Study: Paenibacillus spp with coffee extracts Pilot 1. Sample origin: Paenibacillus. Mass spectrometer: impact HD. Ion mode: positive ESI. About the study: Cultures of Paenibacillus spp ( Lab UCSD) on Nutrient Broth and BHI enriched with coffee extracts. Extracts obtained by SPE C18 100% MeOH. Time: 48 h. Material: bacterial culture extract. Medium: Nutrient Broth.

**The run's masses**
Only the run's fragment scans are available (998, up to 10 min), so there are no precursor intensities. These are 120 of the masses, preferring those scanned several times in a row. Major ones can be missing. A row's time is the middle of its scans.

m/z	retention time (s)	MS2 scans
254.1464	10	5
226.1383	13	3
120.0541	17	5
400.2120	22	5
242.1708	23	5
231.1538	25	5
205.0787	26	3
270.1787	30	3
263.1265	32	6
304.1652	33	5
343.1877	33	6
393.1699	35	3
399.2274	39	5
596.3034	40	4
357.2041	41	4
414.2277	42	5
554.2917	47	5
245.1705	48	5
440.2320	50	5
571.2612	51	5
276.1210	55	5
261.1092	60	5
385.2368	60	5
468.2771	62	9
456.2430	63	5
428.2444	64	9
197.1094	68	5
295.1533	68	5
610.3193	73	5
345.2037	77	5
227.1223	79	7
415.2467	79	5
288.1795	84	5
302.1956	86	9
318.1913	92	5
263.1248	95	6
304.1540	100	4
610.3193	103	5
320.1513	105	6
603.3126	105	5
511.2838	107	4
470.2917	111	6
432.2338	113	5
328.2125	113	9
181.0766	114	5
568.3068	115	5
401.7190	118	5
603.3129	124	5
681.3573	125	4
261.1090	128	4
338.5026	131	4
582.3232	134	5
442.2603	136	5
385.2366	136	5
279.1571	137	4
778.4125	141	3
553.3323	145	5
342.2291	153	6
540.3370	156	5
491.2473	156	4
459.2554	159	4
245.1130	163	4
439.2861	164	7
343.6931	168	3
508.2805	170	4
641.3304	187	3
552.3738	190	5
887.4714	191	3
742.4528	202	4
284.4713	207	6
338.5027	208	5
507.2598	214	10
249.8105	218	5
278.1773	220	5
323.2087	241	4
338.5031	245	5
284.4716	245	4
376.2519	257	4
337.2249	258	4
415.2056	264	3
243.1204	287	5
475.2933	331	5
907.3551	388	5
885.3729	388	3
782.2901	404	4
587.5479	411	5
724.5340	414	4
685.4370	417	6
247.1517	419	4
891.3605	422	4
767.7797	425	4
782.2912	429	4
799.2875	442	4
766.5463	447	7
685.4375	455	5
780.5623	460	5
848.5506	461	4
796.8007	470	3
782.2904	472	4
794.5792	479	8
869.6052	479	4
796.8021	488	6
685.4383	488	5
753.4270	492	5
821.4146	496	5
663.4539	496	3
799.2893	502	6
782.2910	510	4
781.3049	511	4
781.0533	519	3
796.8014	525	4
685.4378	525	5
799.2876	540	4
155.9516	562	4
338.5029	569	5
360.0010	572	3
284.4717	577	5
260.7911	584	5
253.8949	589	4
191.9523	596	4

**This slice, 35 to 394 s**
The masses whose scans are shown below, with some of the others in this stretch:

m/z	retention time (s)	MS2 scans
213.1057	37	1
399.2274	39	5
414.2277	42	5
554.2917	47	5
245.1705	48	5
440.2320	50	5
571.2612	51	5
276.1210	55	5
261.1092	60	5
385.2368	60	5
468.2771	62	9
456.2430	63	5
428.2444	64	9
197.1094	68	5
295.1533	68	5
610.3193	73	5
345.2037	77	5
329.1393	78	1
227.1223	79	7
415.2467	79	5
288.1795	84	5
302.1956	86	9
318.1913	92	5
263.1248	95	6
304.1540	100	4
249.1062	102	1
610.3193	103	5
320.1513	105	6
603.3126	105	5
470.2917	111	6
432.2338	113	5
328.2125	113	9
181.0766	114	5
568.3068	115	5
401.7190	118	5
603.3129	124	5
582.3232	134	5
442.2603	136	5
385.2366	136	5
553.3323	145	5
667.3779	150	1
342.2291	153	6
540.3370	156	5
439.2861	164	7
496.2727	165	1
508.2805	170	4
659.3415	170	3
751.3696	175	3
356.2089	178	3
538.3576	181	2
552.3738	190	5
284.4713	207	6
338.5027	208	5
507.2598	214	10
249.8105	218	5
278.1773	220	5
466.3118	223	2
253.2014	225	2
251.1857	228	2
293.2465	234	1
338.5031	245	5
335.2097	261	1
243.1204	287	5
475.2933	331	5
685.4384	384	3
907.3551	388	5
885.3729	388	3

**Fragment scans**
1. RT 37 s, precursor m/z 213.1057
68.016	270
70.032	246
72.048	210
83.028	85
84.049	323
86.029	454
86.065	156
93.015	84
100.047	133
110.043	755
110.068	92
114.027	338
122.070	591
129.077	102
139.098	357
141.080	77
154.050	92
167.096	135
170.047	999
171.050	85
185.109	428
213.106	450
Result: Mass differences fit CO to 185.109.

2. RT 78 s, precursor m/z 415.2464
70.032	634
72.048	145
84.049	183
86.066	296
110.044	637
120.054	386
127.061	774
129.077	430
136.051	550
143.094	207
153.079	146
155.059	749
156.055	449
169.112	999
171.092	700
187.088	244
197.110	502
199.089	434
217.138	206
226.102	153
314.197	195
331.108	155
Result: Low-mass fragments fit 171.092 C11H11N2+, 156.055 C9H6N3+.

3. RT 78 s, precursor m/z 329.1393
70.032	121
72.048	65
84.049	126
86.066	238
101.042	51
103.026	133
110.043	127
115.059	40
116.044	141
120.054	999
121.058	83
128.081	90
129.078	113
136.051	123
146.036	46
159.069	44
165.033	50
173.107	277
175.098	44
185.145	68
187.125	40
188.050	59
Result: Low-mass fragments fit 173.107 C11H13N2+, 128.081 C5H10N3O+.

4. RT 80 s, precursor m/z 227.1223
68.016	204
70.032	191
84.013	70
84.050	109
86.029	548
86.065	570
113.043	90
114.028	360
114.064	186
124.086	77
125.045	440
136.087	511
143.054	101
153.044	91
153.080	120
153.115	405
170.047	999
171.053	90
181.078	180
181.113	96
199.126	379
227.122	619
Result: Mass differences fit CO to 199.126.

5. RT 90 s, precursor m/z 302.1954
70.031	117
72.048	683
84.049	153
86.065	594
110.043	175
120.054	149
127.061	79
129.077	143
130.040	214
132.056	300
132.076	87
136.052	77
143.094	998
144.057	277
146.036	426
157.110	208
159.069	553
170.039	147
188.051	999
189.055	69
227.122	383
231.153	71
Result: No confident match or formula.

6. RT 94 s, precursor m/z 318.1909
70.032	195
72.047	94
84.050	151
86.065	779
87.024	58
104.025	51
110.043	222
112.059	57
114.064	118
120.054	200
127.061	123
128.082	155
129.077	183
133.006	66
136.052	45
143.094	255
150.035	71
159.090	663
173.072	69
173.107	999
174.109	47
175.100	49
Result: Low-mass fragments fit 173.107 C11H13N2+, 128.082 C5H10N3O+.

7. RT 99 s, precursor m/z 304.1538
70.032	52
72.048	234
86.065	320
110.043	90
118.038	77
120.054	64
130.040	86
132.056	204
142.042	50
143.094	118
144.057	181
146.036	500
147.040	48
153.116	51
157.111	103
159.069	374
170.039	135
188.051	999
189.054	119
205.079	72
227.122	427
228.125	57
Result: Low-mass fragments fit 132.056 C7H6N3+, 130.040 C7H4N3+.

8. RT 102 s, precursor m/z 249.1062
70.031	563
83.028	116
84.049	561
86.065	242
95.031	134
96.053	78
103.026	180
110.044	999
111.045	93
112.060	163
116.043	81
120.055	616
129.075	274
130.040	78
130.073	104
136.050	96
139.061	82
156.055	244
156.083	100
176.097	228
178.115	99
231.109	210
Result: No annotation.

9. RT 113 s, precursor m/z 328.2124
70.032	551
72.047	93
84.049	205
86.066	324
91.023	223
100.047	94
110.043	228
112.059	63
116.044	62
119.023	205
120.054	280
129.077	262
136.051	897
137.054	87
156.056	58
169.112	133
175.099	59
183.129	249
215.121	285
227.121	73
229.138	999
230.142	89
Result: Low-mass fragments fit 156.056 C9H6N3+.

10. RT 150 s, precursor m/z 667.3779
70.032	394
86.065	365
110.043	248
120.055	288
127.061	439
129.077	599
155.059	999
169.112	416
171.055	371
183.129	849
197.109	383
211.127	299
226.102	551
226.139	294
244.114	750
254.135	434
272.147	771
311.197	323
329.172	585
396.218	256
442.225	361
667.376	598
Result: No confident match or formula.

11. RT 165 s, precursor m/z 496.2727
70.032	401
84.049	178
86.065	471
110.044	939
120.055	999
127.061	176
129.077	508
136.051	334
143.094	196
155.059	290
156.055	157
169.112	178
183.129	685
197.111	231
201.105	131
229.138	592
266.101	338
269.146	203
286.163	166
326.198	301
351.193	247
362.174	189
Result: Low-mass fragments fit 156.055 C9H6N3+.

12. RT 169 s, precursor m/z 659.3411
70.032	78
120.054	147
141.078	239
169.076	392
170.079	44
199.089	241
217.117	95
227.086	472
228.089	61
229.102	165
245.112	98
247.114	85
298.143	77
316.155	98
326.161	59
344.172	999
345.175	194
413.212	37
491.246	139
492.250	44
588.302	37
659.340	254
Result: Ion formula probably C32H47N6O9+. The call may need more than this one scan.
Possible structures for C32H46N6O9 [M+H]+ (probability): CC(N)C(=O)N1CCCC1C(=O)NC(Cc1ccccc1)C(=O)N1CCCC1C(=O)NC(CCC(=O)O)C(=O)NC(C(=O)O)C(C)C (in silico) 0.15 | not listed 0.85
Assigned peaks: 169.076 C11H9N2+ | 298.143 C18H20NO3+ | 344.172 C17H22N5O3+ | 491.246 C19H35N6O9+ | 659.340 C32H47N6O9+ (precursor)

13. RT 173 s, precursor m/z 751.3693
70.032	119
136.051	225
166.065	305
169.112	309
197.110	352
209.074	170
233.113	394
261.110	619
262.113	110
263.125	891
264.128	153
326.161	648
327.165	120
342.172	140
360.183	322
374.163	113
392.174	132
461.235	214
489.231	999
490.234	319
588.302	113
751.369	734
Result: Ion formula probably C38H51N6O10+. The call may need more than this one scan.
Possible structures for C38H50N6O10 [M+H]+ (probability): CC(C)C(NC(=O)C1CCCN1C(=O)C(N)Cc1ccc(O)cc1)C(=O)NC(CCC(=O)O)C(=O)N1CCCC1C(=O)NC(Cc1ccccc1)C(=O)O 0.49 | not listed 0.51
Assigned peaks: 166.065 C12H8N+ | 233.113 C9H17N2O5+ | 261.110 C11H13N6O2+ | 263.125 C11H15N6O2+ | 461.235 C18H33N6O8+ | 489.231 C19H33N6O9+ | 588.302 C29H42N5O8+ | 751.369 C38H51N6O10+ (precursor)

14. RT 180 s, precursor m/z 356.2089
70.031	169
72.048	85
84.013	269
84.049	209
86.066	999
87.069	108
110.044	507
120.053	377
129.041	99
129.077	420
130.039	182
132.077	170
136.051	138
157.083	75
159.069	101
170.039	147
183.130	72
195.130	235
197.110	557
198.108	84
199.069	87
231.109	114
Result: Low-mass fragments fit 130.039 C7H4N3+.

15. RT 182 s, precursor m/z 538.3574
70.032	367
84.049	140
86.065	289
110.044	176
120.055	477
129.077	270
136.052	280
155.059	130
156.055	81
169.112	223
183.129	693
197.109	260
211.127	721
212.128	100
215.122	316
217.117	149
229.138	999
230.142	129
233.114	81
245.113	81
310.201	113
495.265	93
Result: Low-mass fragments fit 156.055 C9H6N3+.

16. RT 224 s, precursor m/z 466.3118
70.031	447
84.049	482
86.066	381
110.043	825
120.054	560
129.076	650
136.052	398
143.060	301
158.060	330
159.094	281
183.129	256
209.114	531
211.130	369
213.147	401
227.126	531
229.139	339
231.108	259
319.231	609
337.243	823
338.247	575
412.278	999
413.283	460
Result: Mass differences fit 3 H2O to 412.278. Low-mass fragments fit 143.060 C9H7N2+.

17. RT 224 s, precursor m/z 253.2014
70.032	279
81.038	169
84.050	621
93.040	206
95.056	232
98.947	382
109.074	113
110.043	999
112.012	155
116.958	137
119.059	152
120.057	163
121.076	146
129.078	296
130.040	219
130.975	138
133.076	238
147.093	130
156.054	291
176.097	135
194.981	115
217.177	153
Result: Low-mass fragments fit 121.076 C7H9N2+.

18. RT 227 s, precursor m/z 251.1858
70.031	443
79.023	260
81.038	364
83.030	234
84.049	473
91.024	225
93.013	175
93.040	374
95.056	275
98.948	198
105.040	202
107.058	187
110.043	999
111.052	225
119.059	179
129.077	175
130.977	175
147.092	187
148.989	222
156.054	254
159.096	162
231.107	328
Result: No confident match or formula.

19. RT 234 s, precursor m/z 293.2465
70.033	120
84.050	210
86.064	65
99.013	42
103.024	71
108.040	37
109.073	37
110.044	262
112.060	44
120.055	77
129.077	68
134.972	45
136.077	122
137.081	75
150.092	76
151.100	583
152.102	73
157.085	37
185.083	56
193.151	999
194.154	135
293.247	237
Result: Not annotated.

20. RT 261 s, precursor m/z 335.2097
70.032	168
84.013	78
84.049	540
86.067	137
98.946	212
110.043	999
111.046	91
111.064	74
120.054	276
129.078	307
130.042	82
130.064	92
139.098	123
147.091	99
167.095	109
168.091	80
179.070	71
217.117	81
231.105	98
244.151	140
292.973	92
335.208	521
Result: No confident match or formula.

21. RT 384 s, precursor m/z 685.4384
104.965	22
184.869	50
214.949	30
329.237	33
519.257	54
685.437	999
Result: Ion formula probably C42H63NaO4P+. Another ion of the same compound would help confirm this.

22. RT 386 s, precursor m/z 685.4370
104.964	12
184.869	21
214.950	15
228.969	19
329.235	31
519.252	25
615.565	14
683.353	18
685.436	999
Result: Ion formula C42H63NaO4P+; adduct and structure open. Another ion of the same compound would help confirm this.

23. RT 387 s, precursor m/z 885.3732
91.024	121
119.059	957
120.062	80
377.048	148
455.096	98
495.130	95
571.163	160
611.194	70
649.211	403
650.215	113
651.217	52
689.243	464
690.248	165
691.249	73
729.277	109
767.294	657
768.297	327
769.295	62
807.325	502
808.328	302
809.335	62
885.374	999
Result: Ion formula probably C42H61O20+. Another ion of the same compound would help confirm this.
Assigned peaks: 455.096 C23H19O10+ | 571.163 C25H31O15+ | 649.211 C31H37O15+ | 769.295 C36H49O18+ | 807.325 C36H55O20+ (C6H6 lost) | 885.374 C42H61O20+ (precursor)

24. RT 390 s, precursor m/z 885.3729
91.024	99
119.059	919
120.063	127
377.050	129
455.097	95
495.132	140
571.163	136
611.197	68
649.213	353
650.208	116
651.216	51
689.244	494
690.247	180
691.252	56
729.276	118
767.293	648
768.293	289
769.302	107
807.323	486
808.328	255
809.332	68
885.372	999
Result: Ion formula probably C42H61O20+. Another ion of the same compound would help confirm this.

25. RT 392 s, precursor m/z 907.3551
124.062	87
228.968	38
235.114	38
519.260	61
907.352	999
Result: Ion formula probably C42H60NaO20+. A better scan would help confirm this.

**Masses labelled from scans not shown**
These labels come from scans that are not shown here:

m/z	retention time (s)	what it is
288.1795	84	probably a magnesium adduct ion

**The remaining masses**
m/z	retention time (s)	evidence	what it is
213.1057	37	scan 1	unlabelled
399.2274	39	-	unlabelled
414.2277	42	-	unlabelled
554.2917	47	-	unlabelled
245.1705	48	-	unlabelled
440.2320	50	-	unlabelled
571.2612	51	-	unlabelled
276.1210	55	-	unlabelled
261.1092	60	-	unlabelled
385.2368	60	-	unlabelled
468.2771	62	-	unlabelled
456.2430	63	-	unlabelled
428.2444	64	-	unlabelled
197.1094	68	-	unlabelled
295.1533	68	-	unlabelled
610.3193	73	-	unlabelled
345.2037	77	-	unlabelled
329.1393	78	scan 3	unlabelled
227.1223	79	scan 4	unlabelled
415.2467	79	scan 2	unlabelled
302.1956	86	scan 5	unlabelled
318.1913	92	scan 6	unlabelled
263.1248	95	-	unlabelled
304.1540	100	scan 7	unlabelled
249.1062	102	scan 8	unlabelled
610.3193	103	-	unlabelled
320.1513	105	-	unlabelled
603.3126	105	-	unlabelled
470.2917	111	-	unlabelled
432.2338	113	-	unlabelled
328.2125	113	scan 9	unlabelled
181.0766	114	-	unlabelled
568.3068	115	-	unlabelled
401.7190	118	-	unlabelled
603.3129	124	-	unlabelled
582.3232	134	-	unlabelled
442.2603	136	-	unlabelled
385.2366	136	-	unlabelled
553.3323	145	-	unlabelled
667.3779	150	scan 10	unlabelled
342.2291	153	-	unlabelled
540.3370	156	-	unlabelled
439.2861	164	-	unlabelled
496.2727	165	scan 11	unlabelled
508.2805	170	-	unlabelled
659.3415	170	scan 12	tentatively C32H47N6O9+
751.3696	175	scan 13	tentatively C38H51N6O10+
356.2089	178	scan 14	unlabelled
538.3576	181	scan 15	unlabelled
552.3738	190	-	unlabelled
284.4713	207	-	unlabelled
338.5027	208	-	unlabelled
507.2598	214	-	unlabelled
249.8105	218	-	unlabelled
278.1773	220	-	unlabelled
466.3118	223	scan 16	unlabelled
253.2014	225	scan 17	unlabelled
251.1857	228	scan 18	unlabelled
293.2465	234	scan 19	unlabelled
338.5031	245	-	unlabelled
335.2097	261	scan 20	unlabelled
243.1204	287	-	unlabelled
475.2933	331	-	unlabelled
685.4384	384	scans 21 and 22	tentatively C42H63NaO4P+
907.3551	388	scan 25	tentatively C42H60NaO20+
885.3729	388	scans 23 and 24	tentatively C42H61O20+